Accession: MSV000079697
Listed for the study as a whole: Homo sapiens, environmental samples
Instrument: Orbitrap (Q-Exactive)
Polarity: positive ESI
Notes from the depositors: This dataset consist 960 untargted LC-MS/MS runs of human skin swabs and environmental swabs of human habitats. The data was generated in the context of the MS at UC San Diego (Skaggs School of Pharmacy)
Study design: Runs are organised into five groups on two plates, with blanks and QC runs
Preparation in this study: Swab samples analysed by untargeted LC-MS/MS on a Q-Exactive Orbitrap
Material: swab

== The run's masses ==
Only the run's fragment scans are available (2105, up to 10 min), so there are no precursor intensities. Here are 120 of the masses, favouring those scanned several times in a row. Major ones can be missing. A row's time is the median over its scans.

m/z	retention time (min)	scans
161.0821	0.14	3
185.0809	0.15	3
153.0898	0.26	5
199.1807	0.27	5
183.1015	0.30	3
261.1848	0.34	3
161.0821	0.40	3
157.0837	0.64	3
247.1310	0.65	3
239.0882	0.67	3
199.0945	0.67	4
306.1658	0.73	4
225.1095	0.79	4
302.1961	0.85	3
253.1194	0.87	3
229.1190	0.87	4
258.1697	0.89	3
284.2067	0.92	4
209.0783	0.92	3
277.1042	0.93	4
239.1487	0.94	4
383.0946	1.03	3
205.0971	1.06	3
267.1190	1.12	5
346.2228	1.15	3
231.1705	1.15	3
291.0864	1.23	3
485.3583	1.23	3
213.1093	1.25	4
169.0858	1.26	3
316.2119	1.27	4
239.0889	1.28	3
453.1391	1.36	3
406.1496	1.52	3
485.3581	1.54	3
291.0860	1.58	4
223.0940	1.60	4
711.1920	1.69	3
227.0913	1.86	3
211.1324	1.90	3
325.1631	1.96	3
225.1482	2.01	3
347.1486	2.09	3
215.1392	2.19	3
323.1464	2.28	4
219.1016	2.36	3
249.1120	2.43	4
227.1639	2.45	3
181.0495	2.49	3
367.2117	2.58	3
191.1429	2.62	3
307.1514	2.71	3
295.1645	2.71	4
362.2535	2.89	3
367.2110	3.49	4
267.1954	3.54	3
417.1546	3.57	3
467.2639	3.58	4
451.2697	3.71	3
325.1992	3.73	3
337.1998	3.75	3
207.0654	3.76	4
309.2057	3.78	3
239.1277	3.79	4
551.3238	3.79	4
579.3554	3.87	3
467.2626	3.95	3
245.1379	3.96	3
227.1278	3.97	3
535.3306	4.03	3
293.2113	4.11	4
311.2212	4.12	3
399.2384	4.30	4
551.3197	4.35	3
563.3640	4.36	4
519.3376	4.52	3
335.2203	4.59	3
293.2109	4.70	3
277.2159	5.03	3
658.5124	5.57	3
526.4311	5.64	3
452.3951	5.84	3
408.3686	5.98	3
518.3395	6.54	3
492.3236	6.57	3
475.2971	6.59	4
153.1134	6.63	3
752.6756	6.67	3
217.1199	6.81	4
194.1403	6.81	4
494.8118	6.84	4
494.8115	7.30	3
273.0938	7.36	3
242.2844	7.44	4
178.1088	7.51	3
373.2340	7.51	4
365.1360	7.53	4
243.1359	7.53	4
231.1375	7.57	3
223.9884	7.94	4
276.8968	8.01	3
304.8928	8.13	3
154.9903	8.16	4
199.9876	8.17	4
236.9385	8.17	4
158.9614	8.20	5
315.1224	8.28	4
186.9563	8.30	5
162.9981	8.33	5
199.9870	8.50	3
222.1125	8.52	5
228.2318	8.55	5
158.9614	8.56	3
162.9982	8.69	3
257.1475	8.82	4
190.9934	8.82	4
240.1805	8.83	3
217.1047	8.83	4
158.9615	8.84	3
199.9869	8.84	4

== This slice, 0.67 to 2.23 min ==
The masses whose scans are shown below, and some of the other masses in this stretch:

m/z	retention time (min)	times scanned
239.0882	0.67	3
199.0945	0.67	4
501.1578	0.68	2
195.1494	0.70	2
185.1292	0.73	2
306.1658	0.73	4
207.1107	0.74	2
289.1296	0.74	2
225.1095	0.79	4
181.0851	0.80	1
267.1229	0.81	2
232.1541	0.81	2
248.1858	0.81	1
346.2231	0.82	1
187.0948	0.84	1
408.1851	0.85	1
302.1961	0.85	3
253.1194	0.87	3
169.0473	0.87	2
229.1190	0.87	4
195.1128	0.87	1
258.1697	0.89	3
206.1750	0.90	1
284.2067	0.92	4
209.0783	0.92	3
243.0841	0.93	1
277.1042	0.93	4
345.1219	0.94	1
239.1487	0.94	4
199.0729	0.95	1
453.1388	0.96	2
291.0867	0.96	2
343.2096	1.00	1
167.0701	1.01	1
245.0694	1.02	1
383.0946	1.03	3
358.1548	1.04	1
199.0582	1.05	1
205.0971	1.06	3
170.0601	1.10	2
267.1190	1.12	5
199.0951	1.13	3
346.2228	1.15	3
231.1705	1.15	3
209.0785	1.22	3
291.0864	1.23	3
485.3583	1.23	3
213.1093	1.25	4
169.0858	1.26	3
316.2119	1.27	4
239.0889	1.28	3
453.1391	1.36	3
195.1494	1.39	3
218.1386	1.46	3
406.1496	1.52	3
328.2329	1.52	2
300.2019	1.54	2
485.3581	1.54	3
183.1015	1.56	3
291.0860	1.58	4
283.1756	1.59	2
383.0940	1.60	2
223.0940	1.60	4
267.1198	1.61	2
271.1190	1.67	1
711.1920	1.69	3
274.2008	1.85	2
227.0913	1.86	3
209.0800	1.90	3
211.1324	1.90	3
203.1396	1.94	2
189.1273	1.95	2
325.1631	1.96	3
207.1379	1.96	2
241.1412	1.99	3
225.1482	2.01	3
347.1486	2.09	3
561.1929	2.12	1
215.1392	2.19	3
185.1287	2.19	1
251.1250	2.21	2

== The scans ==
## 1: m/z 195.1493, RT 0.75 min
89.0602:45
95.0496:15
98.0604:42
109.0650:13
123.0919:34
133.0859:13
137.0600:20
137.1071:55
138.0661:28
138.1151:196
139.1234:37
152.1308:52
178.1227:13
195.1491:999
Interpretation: The ion is C11H19N2O+. A better scan would help confirm this. (p = 0.97).
Peak assignments:
95.0496 = C6H7O+ (loss of C5H12N2)
98.0604 = C5H8NO+ (loss of C6H11N)
109.0650 = C7H9O+ (loss of C4H10N2)
137.1071 = C8H13N2+ (loss of C3H6O)
139.1234 = C8H15N2+ (loss of C3H4O)
178.1227 = C11H16NO+ (loss of NH3)
195.1491 = C11H19N2O+ (precursor)

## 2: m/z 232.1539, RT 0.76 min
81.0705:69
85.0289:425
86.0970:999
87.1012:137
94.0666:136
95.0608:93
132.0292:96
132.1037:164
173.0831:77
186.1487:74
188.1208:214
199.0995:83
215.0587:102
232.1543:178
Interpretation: The ion is C11H22NO4+. A better scan would help confirm this. (p = 0.98).
Peak assignments:
81.0705 = C6H9+ (loss of C5H13NO4)
85.0289 = C4H5O2+ (loss of C7H17NO2)
86.0970 = C5H12N+ (loss of C6H10O4)
132.0292 = C4H6NO4+ (loss of C7H16)
186.1487 = C10H20NO2+ (loss of CH2O2)
232.1543 = C11H22NO4+ (precursor)

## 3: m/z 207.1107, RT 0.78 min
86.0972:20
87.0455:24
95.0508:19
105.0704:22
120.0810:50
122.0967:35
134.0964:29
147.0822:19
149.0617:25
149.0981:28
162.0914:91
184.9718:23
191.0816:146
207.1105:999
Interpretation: The ion is C9H16N2NaO2+. Another ion of the same compound would help confirm this.

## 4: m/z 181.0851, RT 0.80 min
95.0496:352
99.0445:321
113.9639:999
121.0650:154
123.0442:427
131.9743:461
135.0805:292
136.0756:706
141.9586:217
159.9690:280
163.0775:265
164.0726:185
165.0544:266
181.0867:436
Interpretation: C10H13O3+; most likely C10H12O3 as [M+H]+. No structure assigned.

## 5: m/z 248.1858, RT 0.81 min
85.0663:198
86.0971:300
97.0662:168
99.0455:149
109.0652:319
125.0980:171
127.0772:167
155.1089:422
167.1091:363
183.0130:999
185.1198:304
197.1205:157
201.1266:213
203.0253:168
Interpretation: Ion formula probably C12H26NO4+. Some main peaks are unassigned, so the spectrum may be mixed.

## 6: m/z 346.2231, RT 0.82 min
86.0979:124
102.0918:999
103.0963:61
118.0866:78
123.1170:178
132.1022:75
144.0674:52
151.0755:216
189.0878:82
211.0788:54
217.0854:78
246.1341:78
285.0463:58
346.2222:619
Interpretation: C17H32NO6+; most likely C17H31NO6 as [M+H]+. No structure assigned. A better scan would help confirm this. (p = 0.91).
Ranked candidates for C17H31NO6 [M+H]+:
15% CC1(C)CC(O)CC(C)(C)N1CCOC(=O)CCC(=O)OCCO (in silico)
4% COC(=O)CC(OCCN1C(C)(C)CC(O)CC1(C)C)C(=O)OC
81% not listed
Peak assignments:
102.0918 = C5H12NO+
118.0866 = C5H12NO2+
123.1170 = C9H15+
132.1022 = C6H14NO2+
151.0755 = C9H11O2+
246.1341 = C11H20NO5+ (loss of C6H12O)
346.2222 = C17H32NO6+ (precursor)

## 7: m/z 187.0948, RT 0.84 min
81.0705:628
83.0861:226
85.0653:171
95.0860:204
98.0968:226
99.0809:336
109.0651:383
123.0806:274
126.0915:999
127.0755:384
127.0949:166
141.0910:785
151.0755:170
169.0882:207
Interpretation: Small ions: 141.0910 C8H13O2+, 127.0755 C7H11O2+.

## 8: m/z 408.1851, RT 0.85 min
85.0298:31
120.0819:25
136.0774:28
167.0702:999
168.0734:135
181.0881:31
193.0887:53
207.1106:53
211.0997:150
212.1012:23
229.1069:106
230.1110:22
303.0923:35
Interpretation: [M+NH4]+ of C17H26O10; a weak lead is COc1cc(CC(O)CO)cc(OC)c1OC1OC(CO)C(O)C(O)C1O or something close to it. (p = 0.53).
Peak assignments:
167.0702 = C9H11O3+
211.0997 = C14H13NO+•
229.1069 = C11H17O5+ (loss of C6H13NO5)

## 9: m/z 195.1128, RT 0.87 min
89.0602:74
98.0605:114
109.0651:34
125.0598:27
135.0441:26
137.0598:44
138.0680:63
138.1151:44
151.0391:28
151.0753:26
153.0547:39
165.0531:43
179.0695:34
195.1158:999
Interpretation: Possibly a dimer of the ion at 98.0605. Small ions: 125.0598 C7H9O2+, 109.0651 C7H9O+, 98.0605 C5H8NO+, 89.0602 C4H9O2+. Commonly read as 89.0602 (polyethylene glycol unit), though other structures fit. Ranked ion formulas (unconfirmed): C10H15N2O2+ 0.46.

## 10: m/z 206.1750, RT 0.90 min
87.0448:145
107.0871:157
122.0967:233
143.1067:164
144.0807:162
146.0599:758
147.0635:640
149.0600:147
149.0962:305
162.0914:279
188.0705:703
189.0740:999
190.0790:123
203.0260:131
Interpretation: Ion formula probably C10H24NO3+. A better scan would help confirm this. Some main peaks are unassigned, so the spectrum may be mixed.

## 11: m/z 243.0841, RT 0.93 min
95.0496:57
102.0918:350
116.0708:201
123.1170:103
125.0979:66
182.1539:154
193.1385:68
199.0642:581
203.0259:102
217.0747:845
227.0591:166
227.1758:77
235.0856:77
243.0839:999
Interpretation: The ion is C9H16NaO6+. Another ion of the same compound would help confirm this. Some main peaks are unassigned, so the spectrum may be mixed.

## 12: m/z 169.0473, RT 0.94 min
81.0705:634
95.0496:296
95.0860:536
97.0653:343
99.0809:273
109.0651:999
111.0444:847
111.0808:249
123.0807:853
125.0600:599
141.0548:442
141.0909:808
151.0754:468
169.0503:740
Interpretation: Small ions: 97.0653 C6H9O+.

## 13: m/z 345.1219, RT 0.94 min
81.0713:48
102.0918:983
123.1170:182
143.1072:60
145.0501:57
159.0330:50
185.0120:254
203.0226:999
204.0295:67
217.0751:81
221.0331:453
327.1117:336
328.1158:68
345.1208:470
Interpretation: Losses from the precursor: H2O to 327.1117. Small ions: 143.1072 C8H15O2+, 123.1170 C9H15+, 102.0918 C5H12NO+. Ranked ion formulas (unconfirmed): C14H22N2O6P+ 0.09.

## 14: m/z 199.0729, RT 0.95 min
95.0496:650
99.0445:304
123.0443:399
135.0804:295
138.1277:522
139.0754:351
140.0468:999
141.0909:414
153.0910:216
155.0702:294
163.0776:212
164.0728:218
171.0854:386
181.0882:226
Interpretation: The ion is C11H12NaO2+. Another ion of the same compound would help confirm this. Some main peaks are unassigned, so the spectrum may be mixed.

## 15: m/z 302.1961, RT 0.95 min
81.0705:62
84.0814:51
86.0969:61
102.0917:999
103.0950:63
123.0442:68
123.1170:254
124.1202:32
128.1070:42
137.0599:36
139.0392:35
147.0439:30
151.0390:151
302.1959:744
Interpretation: Likely CC1(C)CC(OC(=O)CCC(=O)O)CC(C)(C)N1CCO (C15H27NO5, [M+H]+). (p = 0.71).
Ranked candidates for C15H27NO5 [M+H]+:
71% CC1(C)CC(OC(=O)CCC(=O)O)CC(C)(C)N1CCO
29% not listed
Peak assignments:
81.0705 = C6H9+
84.0814 = C5H10N+ tetrahydropyridinium (piperidine type)
86.0969 = C5H12N+
102.0917 = C5H12NO+
123.0442 = C7H7O2+
123.1170 = C9H15+ (loss of C6H13NO5)
128.1070 = C7H14NO+ (loss of C8H14O4)
151.0390 = C8H7O3+
302.1959 = C15H28NO5+ (precursor)

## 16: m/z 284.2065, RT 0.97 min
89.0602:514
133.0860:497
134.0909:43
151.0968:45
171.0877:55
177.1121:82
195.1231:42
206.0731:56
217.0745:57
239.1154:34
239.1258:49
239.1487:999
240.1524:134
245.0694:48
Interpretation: C12H30NO6+; most likely C12H26O6 as [M+NH4]+. No structure assigned. A better scan would help confirm this. (p = 0.79).
Peak assignments:
89.0602 = C4H9O2+
133.0860 = C6H13O3+
151.0968 = C6H15O4+ (loss of C6H15NO2)
195.1231 = C8H19O5+ (loss of C4H11NO)
239.1487 = C10H23O6+ (loss of C2H7N)

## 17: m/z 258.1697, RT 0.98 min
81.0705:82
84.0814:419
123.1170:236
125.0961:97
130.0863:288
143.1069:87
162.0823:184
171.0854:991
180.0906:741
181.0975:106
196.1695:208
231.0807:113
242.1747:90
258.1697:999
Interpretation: Ion formula probably C13H24NO4+.

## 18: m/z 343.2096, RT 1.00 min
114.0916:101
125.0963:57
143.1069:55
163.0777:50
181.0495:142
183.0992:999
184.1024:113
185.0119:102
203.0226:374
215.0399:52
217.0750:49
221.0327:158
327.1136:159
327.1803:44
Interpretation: Ion formula probably C16H32NaO6+.

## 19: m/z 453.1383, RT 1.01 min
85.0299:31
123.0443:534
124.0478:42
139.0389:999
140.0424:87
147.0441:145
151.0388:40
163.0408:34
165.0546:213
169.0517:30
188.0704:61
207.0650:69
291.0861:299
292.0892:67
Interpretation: [M+H]+ of C21H24O11; a weak lead is Catechin 7-O-glucopyranoside, OCC1OC(Oc2cc(O)c3c(c2)OC(c2ccc(O)c(O)c2)C(O)C3)C(O)C(O)C1O or something close to it. (p = 0.50). Class: Flavonoids.
Peak assignments:
123.0443 = C7H7O2+
139.0389 = C7H7O3+
147.0441 = C9H7O2+
165.0546 = C9H9O3+
207.0650 = C11H11O4+
291.0861 = C15H15O6+ (loss of C6H10O5)

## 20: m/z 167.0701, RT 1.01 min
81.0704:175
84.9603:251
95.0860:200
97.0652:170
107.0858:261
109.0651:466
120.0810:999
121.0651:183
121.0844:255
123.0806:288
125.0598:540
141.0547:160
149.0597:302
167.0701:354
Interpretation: Losses from the precursor: H2O to 149.0597, C2H2O to 125.0598, CH2O2 to 121.0651, C3H2O3 to 81.0704. Small ions: 141.0547 C7H9O3+, 125.0598 C7H9O2+, 121.0651 C8H9O+, 109.0651 C7H9O+, 107.0858 C8H11+, 97.0652 C6H9O+, 95.0860 C7H11+, 81.0704 C6H9+.

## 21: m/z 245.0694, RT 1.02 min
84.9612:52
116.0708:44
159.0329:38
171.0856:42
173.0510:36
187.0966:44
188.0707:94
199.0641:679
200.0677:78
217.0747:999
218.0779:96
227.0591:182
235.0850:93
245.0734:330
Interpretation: Likely metal adduct ion. (p = 0.85)

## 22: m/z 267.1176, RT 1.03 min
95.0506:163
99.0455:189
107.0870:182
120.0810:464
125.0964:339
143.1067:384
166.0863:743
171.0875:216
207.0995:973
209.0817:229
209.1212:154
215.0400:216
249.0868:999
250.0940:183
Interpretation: Small ions: 171.0875 C6H11N4O2+, 120.0810 C8H10N+. Commonly read as 120.0810 (phenylalanine immonium), though other structures fit.

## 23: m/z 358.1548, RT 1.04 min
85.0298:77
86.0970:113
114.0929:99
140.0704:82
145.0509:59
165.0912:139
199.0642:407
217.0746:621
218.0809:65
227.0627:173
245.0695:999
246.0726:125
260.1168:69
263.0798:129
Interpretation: Small ions: 145.0509 C7H5N4+, 86.0970 C5H12N+.

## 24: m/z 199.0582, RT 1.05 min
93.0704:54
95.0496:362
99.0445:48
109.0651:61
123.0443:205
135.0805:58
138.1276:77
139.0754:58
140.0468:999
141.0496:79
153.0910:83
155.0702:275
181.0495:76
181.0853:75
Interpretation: Small ions: 155.0702 C8H11O3+. Ranked ion formulas (unconfirmed): C7H12NaO5+ 0.10.

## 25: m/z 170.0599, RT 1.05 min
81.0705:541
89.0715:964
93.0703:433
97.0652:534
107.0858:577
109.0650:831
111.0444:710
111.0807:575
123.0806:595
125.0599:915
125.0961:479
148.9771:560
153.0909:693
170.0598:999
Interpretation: The ion is C11H8NO+. Another ion of the same compound would help confirm this. Some main peaks are unassigned, so the spectrum may be mixed.

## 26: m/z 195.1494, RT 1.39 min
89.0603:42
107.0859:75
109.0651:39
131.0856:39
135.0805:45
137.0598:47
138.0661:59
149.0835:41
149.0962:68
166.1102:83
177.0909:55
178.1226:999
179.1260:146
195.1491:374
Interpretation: The ion is C11H19N2O+. (p = 0.93).
Peak assignments:
107.0859 = C8H11+ (loss of C3H8N2O)
149.0962 = C10H13O+ (loss of CH6N2)
178.1226 = C11H16NO+ (loss of NH3)
195.1491 = C11H19N2O+ (precursor)

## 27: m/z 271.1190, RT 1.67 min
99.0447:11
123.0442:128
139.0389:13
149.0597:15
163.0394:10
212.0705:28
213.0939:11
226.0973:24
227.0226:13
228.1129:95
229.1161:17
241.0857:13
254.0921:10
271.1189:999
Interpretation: Formula C14H14N4O2 ([M+H]+), rings plus double bonds: 10. No structure assigned.
Peak assignments:
99.0447 = C5H7O2+ (loss of C9H8N4)
123.0442 = C7H7O2+ (loss of C7H8N4)
149.0597 = C9H9O2+ (loss of C5H6N4)
212.0705 = C13H10NO2+ (loss of CH5N3)
226.0973 = C13H12N3O+ (loss of CH3NO)
228.1129 = C13H14N3O+ (loss of HNCO)
241.0857 = C13H11N3O2+•
254.0921 = C14H12N3O2+ (loss of NH3)
271.1189 = C14H15N4O2+ (precursor)

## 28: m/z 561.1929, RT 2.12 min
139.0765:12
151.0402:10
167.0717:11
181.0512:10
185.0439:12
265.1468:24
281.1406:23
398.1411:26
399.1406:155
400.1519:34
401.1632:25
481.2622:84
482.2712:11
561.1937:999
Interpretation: C26H34NaO12+; most likely C26H34O12 as [M+Na]+. No structure assigned. (p = 0.91).
Peak assignments:
139.0765 = C8H11O2+
185.0439 = C8H9O5+
399.1406 = C20H24NaO7+ (loss of C6H10O5)
400.1519 = C22H24O7+•
561.1937 = C26H34NaO12+ (precursor)

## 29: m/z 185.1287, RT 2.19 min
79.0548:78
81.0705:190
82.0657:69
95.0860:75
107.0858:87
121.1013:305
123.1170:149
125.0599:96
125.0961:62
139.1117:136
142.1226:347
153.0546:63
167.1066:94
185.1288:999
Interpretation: The ion is C9H17N2O2+. Another ion of the same compound would help confirm this. (p = 0.93).
Peak assignments:
79.0548 = C6H7+ (loss of C3H10N2O2)
81.0705 = C6H9+ (loss of C3H8N2O2)
82.0657 = C5H8N+ (loss of C4H9NO2)
95.0860 = C7H11+ (loss of C2H6N2O2)
107.0858 = C8H11+ (loss of CH6N2O2)
125.0599 = C7H9O2+ (loss of C2H8N2)
142.1226 = C8H16NO+ (loss of HNCO)
185.1288 = C9H17N2O2+ (precursor)

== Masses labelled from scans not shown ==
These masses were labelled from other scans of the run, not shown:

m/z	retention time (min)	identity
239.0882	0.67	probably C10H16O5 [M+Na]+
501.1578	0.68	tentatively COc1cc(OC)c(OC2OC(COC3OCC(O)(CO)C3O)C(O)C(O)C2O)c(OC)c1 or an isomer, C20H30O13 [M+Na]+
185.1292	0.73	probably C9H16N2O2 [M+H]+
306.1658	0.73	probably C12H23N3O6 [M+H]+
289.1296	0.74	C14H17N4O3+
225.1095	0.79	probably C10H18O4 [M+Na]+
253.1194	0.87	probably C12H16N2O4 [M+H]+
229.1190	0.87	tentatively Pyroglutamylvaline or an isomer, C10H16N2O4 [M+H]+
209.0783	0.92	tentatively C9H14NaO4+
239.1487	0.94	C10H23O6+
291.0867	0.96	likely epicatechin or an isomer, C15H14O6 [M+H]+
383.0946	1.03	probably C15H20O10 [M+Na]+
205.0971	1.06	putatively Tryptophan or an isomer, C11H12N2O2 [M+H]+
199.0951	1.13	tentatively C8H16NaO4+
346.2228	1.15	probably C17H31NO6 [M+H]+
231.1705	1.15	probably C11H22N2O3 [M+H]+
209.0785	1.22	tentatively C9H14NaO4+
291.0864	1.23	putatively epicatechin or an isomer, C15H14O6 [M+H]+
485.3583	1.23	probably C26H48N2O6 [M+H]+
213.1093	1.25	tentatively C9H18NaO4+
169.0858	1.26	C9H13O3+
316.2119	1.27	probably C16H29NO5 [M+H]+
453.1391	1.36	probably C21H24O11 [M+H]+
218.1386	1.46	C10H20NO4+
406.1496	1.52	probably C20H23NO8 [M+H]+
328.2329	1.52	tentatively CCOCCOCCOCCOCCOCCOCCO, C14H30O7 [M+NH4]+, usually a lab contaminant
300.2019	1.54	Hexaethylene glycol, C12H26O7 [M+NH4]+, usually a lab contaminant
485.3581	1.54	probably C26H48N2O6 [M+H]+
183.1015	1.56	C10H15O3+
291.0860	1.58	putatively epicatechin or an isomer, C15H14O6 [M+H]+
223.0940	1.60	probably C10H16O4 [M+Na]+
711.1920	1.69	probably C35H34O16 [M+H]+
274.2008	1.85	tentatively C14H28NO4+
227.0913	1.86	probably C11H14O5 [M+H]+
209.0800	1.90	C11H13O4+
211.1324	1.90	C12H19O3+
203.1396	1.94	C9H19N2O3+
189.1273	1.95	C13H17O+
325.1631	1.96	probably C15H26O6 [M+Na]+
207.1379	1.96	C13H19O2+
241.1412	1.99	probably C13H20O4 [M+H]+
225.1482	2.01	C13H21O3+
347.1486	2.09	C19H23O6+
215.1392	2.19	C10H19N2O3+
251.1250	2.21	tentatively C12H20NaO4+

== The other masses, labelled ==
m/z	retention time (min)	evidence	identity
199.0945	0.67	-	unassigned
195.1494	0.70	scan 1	probably C11H19N2O+
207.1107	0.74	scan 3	probably C9H16N2NaO2+
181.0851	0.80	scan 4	probably C10H12O3 [M+H]+
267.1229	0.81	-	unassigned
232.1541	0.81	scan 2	probably C11H22NO4+
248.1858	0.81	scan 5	tentatively C12H26NO4+ (the spectrum may be mixed)
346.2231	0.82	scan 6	probably C17H31NO6 [M+H]+
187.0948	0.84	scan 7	unassigned
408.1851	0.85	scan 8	tentatively COc1cc(CC(O)CO)cc(OC)c1OC1OC(CO)C(O)C(O)C1O or an isomer, C17H26O10 [M+NH4]+
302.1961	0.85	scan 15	likely CC1(C)CC(OC(=O)CCC(=O)O)CC(C)(C)N1CCO, C15H27NO5 [M+H]+, usually a lab contaminant
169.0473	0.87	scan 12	unassigned
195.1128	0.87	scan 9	unassigned
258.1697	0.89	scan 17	tentatively C13H24NO4+
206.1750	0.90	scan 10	tentatively C10H24NO3+ (the spectrum may be mixed)
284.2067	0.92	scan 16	probably C12H26O6 [M+NH4]+
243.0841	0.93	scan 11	probably C9H16NaO6+ (the spectrum may be mixed)
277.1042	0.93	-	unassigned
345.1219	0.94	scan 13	unassigned
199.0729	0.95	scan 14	probably C11H12NaO2+ (the spectrum may be mixed)
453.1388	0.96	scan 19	tentatively Catechin 7-O-glucopyranoside or an isomer, C21H24O11 [M+H]+
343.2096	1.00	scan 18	tentatively C16H32NaO6+
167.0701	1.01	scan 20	unassigned
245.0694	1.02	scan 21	probably a metal adduct ion
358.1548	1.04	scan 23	unassigned
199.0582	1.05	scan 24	unassigned
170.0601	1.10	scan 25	probably C11H8NO+ (the spectrum may be mixed)
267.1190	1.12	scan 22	unassigned
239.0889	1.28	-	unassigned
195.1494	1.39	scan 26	C11H19N2O+
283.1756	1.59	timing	probably [M+H]+ of the molecule that gives 300.2019 (Hexaethylene glycol), usually a lab contaminant
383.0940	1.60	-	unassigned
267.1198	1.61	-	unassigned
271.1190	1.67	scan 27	probably C14H14N4O2 [M+H]+
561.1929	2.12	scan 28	probably C26H34O12 [M+Na]+
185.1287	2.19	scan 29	probably C9H17N2O2+

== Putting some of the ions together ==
- At 1.54 min, 2 masses probably come from one molecule, Hexaethylene glycol (C12H26O7), usually a lab contaminant: 300.2019 [M+NH4]+ and 283.1756 [M+H]+.